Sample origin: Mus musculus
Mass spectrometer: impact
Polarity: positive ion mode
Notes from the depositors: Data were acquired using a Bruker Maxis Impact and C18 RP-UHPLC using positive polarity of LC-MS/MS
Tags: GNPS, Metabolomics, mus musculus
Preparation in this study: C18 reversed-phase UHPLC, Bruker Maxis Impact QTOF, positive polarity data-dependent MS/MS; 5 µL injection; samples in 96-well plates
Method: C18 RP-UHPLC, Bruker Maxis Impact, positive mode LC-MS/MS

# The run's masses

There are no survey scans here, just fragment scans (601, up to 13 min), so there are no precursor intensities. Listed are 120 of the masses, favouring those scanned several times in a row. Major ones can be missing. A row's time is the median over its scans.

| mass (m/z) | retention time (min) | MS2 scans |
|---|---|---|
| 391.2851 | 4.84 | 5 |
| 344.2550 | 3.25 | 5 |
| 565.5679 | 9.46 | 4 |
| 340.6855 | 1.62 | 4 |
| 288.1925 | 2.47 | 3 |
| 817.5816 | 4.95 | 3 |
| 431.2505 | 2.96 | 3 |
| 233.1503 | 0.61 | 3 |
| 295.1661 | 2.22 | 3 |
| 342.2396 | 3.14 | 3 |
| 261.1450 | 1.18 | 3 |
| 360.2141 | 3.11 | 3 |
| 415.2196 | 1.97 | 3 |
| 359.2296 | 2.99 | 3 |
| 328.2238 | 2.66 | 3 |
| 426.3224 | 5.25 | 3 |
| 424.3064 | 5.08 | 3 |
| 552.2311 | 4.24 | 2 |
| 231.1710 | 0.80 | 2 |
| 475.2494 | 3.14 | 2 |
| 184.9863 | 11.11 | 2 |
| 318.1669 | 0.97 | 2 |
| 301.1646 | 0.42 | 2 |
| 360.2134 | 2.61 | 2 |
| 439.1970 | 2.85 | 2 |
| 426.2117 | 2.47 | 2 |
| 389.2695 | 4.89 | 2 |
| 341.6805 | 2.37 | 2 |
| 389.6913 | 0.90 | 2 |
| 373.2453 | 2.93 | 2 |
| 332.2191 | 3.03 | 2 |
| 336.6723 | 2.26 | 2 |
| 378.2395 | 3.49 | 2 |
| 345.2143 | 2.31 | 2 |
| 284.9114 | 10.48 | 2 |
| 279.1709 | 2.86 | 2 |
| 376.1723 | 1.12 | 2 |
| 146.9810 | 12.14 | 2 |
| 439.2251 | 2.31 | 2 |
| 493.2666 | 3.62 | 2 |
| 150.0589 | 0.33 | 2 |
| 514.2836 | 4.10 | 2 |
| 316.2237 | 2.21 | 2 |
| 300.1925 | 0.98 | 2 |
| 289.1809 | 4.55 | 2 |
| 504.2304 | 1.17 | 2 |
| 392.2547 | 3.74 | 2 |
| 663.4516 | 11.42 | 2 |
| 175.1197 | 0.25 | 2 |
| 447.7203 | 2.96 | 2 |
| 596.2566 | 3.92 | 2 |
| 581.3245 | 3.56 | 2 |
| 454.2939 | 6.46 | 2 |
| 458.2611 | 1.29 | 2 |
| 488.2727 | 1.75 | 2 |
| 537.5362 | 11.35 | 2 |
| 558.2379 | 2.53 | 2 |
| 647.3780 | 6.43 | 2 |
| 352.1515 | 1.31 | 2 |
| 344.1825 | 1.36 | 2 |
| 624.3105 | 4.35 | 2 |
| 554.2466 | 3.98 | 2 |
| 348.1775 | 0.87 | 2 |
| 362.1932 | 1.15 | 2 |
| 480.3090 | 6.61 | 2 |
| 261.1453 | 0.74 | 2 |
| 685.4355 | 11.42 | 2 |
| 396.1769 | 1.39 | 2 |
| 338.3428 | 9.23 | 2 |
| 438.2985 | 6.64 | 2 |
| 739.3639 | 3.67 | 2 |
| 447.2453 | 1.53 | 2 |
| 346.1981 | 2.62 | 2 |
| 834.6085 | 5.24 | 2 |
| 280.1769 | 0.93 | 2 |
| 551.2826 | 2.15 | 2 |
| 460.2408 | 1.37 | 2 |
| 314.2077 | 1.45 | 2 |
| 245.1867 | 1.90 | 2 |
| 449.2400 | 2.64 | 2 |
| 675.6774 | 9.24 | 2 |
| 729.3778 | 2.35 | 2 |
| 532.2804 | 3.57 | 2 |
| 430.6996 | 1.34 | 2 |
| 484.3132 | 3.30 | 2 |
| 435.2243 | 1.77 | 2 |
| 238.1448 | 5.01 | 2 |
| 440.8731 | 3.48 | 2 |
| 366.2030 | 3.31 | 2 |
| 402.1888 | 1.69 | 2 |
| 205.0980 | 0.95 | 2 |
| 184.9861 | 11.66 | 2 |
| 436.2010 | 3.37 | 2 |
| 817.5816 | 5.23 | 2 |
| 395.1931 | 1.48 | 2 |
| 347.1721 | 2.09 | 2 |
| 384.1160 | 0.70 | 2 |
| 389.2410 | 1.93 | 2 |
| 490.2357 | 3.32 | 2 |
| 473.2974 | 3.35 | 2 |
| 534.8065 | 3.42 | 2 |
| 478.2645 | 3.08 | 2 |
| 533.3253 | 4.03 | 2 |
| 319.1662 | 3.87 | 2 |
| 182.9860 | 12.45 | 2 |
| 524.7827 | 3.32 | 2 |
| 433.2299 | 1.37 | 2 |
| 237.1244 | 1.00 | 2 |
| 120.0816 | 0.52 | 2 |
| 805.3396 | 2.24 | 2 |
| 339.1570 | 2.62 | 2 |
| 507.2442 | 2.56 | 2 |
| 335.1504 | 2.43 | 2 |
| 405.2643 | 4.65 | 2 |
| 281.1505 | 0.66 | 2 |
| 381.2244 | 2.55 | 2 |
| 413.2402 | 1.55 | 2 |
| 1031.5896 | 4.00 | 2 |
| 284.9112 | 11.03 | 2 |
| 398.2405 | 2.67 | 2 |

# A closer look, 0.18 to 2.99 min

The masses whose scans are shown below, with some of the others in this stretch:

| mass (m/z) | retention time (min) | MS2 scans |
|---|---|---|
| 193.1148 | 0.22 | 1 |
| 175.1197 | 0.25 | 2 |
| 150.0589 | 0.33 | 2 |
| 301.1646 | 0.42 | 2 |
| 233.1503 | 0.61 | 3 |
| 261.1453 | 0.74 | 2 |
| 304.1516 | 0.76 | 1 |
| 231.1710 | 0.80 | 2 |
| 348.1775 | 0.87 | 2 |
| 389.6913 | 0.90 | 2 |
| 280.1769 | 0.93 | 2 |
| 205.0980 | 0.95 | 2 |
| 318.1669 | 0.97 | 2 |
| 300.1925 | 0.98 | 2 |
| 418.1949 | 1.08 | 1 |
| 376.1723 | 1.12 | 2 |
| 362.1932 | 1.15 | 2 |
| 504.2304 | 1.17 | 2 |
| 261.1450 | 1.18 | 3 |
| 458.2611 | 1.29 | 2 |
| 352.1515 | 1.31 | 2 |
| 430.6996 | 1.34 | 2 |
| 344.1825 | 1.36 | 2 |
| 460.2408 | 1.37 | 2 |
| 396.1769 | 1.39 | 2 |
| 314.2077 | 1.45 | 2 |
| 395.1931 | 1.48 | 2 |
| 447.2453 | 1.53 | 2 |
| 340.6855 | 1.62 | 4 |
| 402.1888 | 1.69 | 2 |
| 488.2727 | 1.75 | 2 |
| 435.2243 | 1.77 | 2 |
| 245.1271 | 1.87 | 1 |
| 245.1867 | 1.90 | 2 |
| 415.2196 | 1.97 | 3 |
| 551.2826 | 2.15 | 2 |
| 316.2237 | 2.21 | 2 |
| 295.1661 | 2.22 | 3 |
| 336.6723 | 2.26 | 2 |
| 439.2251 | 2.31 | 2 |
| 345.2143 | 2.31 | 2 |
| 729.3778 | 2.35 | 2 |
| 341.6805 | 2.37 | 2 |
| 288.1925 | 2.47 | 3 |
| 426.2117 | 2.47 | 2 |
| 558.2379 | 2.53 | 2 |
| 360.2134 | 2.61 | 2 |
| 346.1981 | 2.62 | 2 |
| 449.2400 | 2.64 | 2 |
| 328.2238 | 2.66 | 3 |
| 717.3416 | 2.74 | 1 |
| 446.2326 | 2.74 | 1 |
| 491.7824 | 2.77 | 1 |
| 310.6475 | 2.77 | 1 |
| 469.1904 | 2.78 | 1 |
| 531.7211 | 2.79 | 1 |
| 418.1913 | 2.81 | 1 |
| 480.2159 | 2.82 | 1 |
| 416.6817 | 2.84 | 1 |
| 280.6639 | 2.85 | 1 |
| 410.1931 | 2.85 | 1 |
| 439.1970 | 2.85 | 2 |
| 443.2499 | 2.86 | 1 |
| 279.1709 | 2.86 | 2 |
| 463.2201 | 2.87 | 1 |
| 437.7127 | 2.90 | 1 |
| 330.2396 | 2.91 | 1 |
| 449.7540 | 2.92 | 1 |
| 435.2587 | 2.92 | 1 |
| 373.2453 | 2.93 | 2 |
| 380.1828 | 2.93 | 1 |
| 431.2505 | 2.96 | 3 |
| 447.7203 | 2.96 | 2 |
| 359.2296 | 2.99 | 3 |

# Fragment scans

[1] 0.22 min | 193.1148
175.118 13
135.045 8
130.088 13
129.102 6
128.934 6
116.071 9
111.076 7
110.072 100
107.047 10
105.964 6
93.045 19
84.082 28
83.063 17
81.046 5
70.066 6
Not annotated.

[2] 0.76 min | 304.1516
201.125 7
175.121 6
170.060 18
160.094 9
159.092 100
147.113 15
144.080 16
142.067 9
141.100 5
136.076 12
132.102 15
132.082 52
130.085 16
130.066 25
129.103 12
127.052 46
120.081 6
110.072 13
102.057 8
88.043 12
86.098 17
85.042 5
Fragments with one fitting formula: 147.113 C6H15N2O2+, 132.082 C9H10N+, 129.103 C6H13N2O+. Ranked ion formulas (unconfirmed): C12H22N3O6+, score 0.10.

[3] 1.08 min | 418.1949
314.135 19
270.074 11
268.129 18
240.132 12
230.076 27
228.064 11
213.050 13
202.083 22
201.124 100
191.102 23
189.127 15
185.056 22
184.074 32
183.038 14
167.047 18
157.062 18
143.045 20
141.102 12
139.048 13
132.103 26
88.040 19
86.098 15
Fragments with one fitting formula: 143.045 C5H7N2O3+, 88.040 C3H6NO2+, 86.098 C5H12N+.

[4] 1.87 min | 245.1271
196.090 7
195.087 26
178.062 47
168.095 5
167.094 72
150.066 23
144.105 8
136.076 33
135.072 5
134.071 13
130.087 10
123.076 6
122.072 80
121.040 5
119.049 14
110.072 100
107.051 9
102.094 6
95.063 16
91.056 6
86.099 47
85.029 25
Fragments with one fitting formula: 130.087 C6H12NO2+, 110.072 C5H8N3+, 85.029 C4H5O2+. Often a marker: 110.072 (histidine immonium); isomers are possible.

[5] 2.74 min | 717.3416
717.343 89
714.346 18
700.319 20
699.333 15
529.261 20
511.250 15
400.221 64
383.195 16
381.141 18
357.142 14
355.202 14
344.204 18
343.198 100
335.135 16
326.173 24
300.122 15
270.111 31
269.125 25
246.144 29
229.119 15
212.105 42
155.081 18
Neutral losses: NH3 to 700.319, H2O to 699.333.

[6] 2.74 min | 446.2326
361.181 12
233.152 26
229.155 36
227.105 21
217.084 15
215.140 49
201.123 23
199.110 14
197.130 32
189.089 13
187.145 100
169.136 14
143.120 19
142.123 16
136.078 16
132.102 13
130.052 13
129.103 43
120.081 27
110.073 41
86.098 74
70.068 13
Fragments with one fitting formula: 129.103 C6H13N2O+.

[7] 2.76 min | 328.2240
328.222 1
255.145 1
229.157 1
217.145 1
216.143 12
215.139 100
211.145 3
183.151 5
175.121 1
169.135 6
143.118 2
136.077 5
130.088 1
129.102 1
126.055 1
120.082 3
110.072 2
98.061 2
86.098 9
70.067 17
Likely formula C16H29N3O4 ([M+H]+, ion C16H30N3O4+).
Peak formulas, by exact mass: 86.098: C5H12N+; 136.077: C8H10NO+ (C8H20N2O3 lost); 169.135: C9H17N2O+ (C7H13NO3 lost); 183.151: C10H19N2O+ (C6H11NO3 lost); 215.139: C10H19N2O3+ (C6H11NO lost); 328.222: C16H30N3O4+ precursor
Chance of each structure for C16H29N3O4 [M+H]+: Leu-Pro-Val, CC(C)CC(N)C(=O)N1CCCC1C(=O)NC(C(=O)O)C(C)C (27%); Ile-Pro-Val, CCC(C)C(N)C(=O)N1CCCC1C(=O)NC(C(=O)O)C(C)C (23%); not listed (50%)

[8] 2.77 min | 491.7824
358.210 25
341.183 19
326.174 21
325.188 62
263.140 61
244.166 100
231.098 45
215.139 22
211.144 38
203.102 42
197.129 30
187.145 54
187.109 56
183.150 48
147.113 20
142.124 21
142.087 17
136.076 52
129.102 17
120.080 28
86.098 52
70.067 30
Fragments with one fitting formula: 147.113 C6H15N2O2+, 142.124 C8H16NO+, 142.087 C7H12NO2+, 86.098 C5H12N+. Often a marker: 86.098 (leucine or isoleucine immonium); isomers are possible.

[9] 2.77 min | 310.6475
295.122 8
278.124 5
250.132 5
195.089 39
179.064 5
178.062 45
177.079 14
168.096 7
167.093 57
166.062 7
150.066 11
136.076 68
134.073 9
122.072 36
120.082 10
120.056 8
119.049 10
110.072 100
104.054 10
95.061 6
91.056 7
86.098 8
Fragments with one fitting formula: 95.061 C5H7N2+.

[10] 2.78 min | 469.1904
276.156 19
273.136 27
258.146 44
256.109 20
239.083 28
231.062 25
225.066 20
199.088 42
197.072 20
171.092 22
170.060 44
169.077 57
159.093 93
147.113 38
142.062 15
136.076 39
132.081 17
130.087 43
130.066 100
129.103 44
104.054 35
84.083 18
Fragments with one fitting formula: 171.092 C11H11N2+, 159.093 C10H11N2+, 147.113 C6H15N2O2+, 136.076 C8H10NO+, 132.081 C9H10N+, 130.087 C6H12NO2+, 130.066 C9H8N+, 129.103 C6H13N2O+. Often a marker: 159.093 (tryptophan immonium), 136.076 (tyrosine immonium), 130.066 (indole methylene); isomers are possible.

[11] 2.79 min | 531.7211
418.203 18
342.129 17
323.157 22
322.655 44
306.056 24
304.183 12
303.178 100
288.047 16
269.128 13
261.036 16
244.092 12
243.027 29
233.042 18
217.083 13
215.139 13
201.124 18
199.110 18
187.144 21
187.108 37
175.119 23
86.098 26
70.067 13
Unknown.

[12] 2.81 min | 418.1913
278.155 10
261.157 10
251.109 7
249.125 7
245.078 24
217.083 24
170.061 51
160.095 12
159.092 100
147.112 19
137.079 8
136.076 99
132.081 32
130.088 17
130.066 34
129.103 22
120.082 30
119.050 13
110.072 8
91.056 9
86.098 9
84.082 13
Fragments with one fitting formula: 159.092 C10H11N2+, 132.081 C9H10N+, 130.066 C9H8N+, 129.103 C6H13N2O+. Often a marker: 159.092 (tryptophan immonium), 130.066 (indole methylene); isomers are possible.

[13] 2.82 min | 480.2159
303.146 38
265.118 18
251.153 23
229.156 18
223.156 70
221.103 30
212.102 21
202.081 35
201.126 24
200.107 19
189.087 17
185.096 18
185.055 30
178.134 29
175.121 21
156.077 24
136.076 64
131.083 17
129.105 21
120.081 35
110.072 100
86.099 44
Fragments with one fitting formula: 156.077 C6H10N3O2+.

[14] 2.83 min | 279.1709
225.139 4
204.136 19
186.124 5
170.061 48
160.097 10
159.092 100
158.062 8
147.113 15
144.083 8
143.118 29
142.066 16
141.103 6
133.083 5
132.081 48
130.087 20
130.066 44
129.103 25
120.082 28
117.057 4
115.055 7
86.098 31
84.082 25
[M+H]+ of C15H22N2O3; a weak lead is H-Leu-Phe-OH, CC(C)CC(N)C(=O)NC(Cc1ccccc1)C(=O)O or something close to it. This scan alone may not settle the call.
Peak formulas, by exact mass: 86.098: C5H12N+ (C10H11NO3 lost); 115.055: C9H7+ (C6H16N2O3 lost); 129.103: C6H13N2O+ (C9H10O2 lost); 130.066: C9H8N+ (C6H15NO3 lost); 130.087: C6H12NO2+ (C9H11NO lost); 132.081: C9H10N+ (C6H13NO3 lost); 141.103: C7H13N2O+ (C8H10O2 lost); 142.066: C10H8N+; 143.118: C7H15N2O+ (C8H8O2 lost); 147.113: C6H15N2O2+ (C9H8O lost); 159.092: C10H11N2+ (C5H12O3 lost); 225.139: C15H17N2+ (3 H2O lost)
Chance of each structure for C15H22N2O3 [M+H]+: H-Leu-Phe-OH, CC(C)CC(N)C(=O)NC(Cc1ccccc1)C(=O)O (24%); H-Ile-Phe, CCC(C)C(N)C(=O)NC(Cc1ccccc1)C(=O)O (8%); not listed (68%)

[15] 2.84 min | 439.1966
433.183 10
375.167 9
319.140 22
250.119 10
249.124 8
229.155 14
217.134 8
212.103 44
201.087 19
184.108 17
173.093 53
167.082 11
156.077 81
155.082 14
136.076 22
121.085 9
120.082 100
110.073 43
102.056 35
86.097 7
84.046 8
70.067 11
Fragments with one fitting formula: 173.093 C7H13N2O3+, 167.082 C8H11N2O2+, 156.077 C6H10N3O2+, 102.056 C4H8NO2+, 86.097 C5H12N+.

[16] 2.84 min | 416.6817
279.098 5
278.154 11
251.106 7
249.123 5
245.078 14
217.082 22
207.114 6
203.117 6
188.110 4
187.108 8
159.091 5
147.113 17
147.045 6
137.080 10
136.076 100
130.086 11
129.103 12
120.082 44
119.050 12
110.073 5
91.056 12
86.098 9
Fragments with one fitting formula: 147.113 C6H15N2O2+, 136.076 C8H10NO+, 86.098 C5H12N+. Often a marker: 136.076 (tyrosine immonium); isomers are possible.

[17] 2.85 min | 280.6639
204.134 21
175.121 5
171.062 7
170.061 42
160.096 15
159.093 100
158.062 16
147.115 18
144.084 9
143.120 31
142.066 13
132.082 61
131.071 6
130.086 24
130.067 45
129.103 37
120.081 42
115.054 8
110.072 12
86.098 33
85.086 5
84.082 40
No annotation.

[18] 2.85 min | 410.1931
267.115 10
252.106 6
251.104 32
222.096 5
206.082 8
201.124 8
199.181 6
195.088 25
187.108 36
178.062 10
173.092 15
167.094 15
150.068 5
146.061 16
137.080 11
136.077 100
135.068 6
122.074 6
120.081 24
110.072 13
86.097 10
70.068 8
[M+H]+ of C19H27N3O7; a weak lead is Asp-Tyr-Ile, CCC(C)C(NC(=O)C(Cc1ccc(O)cc1)NC(=O)C(N)CC(=O)O)C(=O)O or something close to it.
Peak formulas, by exact mass: 86.097: C5H12N+; 110.072: C5H8N3+; 136.077: C8H10NO+; 146.061: C9H8NO+; 150.068: C7H8N3O+; 178.062: C8H8N3O2+; 187.108: C8H15N2O3+; 195.088: C7H15O6+; 199.181: C11H23N2O+; 201.124: C9H17N2O3+; 206.082: C11H12NO3+; 251.104: C12H15N2O4+ (C7H13NO3 lost); 267.115: C16H15N2O2+
Chance of each structure for C19H27N3O7 [M+H]+: Asp-Tyr-Ile, CCC(C)C(NC(=O)C(Cc1ccc(O)cc1)NC(=O)C(N)CC(=O)O)C(=O)O (13%); Asp-Tyr-Leu, CC(C)CC(NC(=O)C(Cc1ccc(O)cc1)NC(=O)C(N)CC(=O)O)C(=O)O (5%); not listed (82%)

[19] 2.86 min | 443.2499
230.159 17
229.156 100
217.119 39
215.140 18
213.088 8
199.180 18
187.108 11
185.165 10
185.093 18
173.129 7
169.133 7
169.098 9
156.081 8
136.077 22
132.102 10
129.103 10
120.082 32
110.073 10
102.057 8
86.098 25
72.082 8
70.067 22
Likely formula C20H34N4O7 ([M+H]+, ion C20H35N4O7+).
Peak formulas, by exact mass: 86.098: C5H12N+; 110.073: C5H8N3+; 129.103: C6H13N2O+; 132.102: C6H14NO2+; 136.077: C8H10NO+; 156.081: C11H10N+; 169.098: C8H13N2O2+; 173.129: C8H17N2O2+; 185.093: C8H13N2O3+; 185.165: C10H21N2O+; 187.108: C8H15N2O3+; 213.088: C9H13N2O4+; 215.140: C10H19N2O3+; 217.119: C9H17N2O4+; 229.156: C11H21N2O3+
Chance of each structure for C20H34N4O7 [M+H]+: CCC(C)C(NC(=O)C1CCCN1C(=O)C(CC(=O)O)NC(=O)C(N)C(C)C)C(=O)O (in silico) (7%); CC(C)CC(NC(=O)C1CCCN1C(=O)C(CC(=O)O)NC(=O)C(N)C(C)C)C(=O)O (in silico) (6%); not listed (87%)

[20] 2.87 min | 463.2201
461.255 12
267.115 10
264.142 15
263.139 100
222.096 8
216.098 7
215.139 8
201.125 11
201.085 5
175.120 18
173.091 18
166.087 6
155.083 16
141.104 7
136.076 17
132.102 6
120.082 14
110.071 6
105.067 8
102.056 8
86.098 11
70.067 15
Likely formula C22H30N4O7 ([M+H]+, ion C22H31N4O7+).
Peak formulas, by exact mass: 102.056: C4H8NO2+; 105.067: C3H9N2O2+; 110.071: C5H8N3+; 132.102: C6H14NO2+; 136.076: C8H10NO+; 155.083: C7H11N2O2+; 166.087: C9H12NO2+; 175.120: C6H15N4O2+; 201.125: C9H17N2O3+; 216.098: C8H14N3O4+; 263.139: C14H19N2O3+; 267.115: C16H15N2O2+ (C6H16N2O5 lost)
Chance of each structure for C22H30N4O7 [M+H]+: CC(NC(=O)C(N)CCC(=O)O)C(=O)N1CCCC1C(=O)NC(Cc1ccccc1)C(=O)O (in silico) (15%); CC(N)C(=O)NC(CCC(=O)O)C(=O)N1CCCC1C(=O)NC(Cc1ccccc1)C(=O)O (in silico) (3%); not listed (82%)

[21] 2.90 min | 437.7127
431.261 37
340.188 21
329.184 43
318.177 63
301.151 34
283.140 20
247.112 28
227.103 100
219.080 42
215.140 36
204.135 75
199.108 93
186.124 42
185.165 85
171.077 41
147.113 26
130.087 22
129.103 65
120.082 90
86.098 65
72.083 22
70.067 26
Fragments with one fitting formula: 171.077 C7H11N2O3+, 147.113 C6H15N2O2+, 130.087 C6H12NO2+, 129.103 C6H13N2O+.

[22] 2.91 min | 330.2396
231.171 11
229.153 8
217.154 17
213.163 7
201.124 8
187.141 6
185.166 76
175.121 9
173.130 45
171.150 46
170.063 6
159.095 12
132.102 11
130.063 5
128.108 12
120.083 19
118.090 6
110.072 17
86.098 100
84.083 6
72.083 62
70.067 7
Likely formula C16H31N3O4 ([M+H]+, ion C16H32N3O4+). This scan alone may not settle the call.
Peak formulas, by exact mass: 110.072: C5H8N3+; 128.108: C7H14NO+; 132.102: C6H14NO2+ (C10H18N2O2 lost); 171.150: C9H19N2O+ (C7H13NO3 lost); 173.130: C8H17N2O2+ (C8H15NO2 lost); 185.166: C10H21N2O+ (C6H11NO3 lost); 201.124: C9H17N2O3+ (C7H15NO lost); 231.171: C11H23N2O3+ (C5H9NO lost)
Chance of each structure for C16H31N3O4 [M+H]+: Ile-Val-Val, CCC(C)C(N)C(=O)NC(C(=O)NC(C(=O)O)C(C)C)C(C)C (9%); Leu-Val-Val, CC(C)CC(N)C(=O)NC(C(=O)NC(C(=O)O)C(C)C)C(C)C (7%); Val-Val-Ile, CCC(C)C(NC(=O)C(NC(=O)C(N)C(C)C)C(C)C)C(=O)O (3%); not listed (81%)

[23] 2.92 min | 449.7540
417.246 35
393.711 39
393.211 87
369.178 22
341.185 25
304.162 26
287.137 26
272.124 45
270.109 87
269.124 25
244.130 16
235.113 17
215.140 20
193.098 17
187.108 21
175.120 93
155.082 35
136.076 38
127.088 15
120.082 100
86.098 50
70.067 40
Fragments with one fitting formula: 155.082 C7H11N2O2+, 127.088 C6H11N2O+.

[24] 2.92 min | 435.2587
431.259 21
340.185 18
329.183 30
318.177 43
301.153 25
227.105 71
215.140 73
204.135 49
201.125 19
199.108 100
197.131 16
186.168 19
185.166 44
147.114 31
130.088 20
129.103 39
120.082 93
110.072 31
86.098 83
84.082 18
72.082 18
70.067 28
Fragments with one fitting formula: 147.114 C6H15N2O2+, 130.088 C6H12NO2+, 110.072 C5H8N3+. Often a marker: 110.072 (histidine immonium); isomers are possible.

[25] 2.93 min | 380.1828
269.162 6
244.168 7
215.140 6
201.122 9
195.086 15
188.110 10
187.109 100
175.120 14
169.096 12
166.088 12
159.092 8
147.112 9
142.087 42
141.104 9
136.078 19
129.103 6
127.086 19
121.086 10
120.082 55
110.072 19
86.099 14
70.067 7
Likely formula C18H25N3O6 ([M+H]+, ion C18H26N3O6+).
Peak formulas, by exact mass: 110.072: C5H8N3+; 129.103: C6H13N2O+; 141.104: C7H13N2O+; 142.087: C7H12NO2+; 159.092: C10H11N2+; 166.088: C9H12NO2+; 187.109: C8H15N2O3+ (C10H11NO3 lost); 215.140: C10H19N2O3+ (C8H7NO3 lost)
Chance of each structure for C18H25N3O6 [M+H]+: Asp-Val-Phe, CC(C)C(NC(=O)C(N)CC(=O)O)C(=O)NC(Cc1ccccc1)C(=O)O (40%); Val-Asp-Phe, CC(C)C(N)C(=O)NC(CC(=O)O)C(=O)NC(Cc1ccccc1)C(=O)O (9%); not listed (51%)

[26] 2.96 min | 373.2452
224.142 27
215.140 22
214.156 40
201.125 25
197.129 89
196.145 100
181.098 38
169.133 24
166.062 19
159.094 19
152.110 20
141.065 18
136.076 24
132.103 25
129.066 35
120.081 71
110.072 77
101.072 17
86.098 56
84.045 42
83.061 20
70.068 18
Best ion formula, uncertain: C17H33N4O5+.
Peak formulas, by exact mass: 83.061: C4H7N2+; 84.045: C4H6NO+; 86.098: C5H12N+; 101.072: C4H9N2O+; 110.072: C5H8N3+; 129.066: C5H9N2O2+; 132.103: C6H14NO2+; 136.076: C8H10NO+; 166.062: C7H8N3O2+; 181.098: C9H13N2O2+ (C8H20N2O3 lost); 196.145: C10H18N3O+ (C7H15NO4 lost); 197.129: C10H17N2O2+ (C7H16N2O3 lost); 201.125: C9H17N2O3+ (C8H16N2O2 lost); 214.156: C10H20N3O2+ (C7H13NO3 lost); 215.140: C10H19N2O3+ (C7H14N2O2 lost)
Chance of each structure for C17H32N4O5 [M+H]+: Gln-Ile-Leu, CCC(C)C(NC(=O)C(N)CCC(N)=O)C(=O)NC(CC(C)C)C(=O)O (13%); Leu-Gln-Leu, CC(C)CC(N)C(=O)NC(CCC(N)=O)C(=O)NC(CC(C)C)C(=O)O (8%); Gln-Ile-Ile, CCC(C)C(NC(=O)C(NC(=O)C(N)CCC(N)=O)C(C)CC)C(=O)O (6%); Ile-Gln-Ile, CCC(C)C(N)C(=O)NC(CCC(N)=O)C(=O)NC(C(=O)O)C(C)CC (3%); Leu-Gln-Ile, CCC(C)C(NC(=O)C(CCC(N)=O)NC(=O)C(N)CC(C)C)C(=O)O (3%); not listed (67%)

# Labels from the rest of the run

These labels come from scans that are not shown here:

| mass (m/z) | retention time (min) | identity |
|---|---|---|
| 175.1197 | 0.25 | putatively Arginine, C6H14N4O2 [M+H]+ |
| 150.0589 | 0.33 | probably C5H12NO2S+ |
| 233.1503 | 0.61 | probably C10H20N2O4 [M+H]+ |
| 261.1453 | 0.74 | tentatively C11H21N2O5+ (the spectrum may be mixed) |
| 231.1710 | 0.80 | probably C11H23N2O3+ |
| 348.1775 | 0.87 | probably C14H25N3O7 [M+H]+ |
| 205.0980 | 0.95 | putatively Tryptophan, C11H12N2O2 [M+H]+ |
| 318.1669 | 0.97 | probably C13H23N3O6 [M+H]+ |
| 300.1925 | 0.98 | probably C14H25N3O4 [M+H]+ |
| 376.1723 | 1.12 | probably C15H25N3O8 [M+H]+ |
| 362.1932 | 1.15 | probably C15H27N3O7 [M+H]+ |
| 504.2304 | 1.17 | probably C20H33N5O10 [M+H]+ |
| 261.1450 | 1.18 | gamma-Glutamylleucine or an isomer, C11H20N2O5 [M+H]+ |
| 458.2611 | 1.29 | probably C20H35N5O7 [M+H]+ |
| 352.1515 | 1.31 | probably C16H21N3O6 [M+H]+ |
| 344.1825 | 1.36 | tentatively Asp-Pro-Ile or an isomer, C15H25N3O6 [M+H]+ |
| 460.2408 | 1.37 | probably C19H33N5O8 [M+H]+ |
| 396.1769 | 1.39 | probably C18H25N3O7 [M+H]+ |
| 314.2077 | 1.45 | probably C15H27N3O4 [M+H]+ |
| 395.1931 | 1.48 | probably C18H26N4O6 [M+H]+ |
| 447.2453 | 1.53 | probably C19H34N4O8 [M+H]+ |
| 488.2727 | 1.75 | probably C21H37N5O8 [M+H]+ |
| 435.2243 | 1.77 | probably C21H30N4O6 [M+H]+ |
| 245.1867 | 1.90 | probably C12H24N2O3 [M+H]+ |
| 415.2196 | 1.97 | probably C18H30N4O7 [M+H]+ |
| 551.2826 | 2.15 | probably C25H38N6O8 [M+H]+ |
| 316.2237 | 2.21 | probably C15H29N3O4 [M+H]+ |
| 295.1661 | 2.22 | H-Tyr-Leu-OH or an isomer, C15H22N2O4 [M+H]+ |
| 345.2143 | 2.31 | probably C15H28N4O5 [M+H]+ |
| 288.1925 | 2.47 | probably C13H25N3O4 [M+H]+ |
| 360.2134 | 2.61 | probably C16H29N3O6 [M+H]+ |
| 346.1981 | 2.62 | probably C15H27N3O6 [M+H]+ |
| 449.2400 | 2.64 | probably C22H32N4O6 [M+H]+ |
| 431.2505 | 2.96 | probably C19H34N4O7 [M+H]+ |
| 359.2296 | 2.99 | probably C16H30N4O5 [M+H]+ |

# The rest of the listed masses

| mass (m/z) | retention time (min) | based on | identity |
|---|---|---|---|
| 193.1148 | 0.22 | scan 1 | unlabelled |
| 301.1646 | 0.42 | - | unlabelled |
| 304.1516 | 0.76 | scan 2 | unlabelled |
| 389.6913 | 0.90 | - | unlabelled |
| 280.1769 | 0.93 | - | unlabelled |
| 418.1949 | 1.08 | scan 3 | unlabelled |
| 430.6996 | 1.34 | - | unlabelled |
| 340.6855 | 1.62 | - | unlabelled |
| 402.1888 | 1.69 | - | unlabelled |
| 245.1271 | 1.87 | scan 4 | unlabelled |
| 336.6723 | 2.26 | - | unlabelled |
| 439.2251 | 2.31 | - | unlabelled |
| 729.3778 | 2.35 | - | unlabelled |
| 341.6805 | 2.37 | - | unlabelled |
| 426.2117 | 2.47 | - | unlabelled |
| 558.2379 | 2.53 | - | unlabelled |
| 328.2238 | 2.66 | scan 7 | probably C16H29N3O4 [M+H]+ |
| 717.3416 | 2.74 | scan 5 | unlabelled |
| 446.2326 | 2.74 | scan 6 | unlabelled |
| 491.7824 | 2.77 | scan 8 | unlabelled |
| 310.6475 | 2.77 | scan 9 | unlabelled |
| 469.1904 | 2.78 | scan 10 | unlabelled |
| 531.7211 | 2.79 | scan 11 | unlabelled |
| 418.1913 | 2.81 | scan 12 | unlabelled |
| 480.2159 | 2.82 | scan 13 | unlabelled |
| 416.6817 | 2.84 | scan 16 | unlabelled |
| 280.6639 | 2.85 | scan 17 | unlabelled |
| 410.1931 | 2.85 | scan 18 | tentatively Asp-Tyr-Ile or an isomer, C19H27N3O7 [M+H]+ |
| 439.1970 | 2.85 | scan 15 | unlabelled |
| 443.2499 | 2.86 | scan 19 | probably C20H34N4O7 [M+H]+ |
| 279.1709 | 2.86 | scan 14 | tentatively H-Leu-Phe-OH or an isomer, C15H22N2O3 [M+H]+ |
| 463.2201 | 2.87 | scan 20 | probably C22H30N4O7 [M+H]+ |
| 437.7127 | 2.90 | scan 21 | unlabelled |
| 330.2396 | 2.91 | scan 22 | probably C16H31N3O4 [M+H]+ |
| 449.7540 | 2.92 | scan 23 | unlabelled |
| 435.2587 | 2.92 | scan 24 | unlabelled |
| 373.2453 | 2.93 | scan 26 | tentatively C17H33N4O5+ |
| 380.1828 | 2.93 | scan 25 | probably C18H25N3O6 [M+H]+ |
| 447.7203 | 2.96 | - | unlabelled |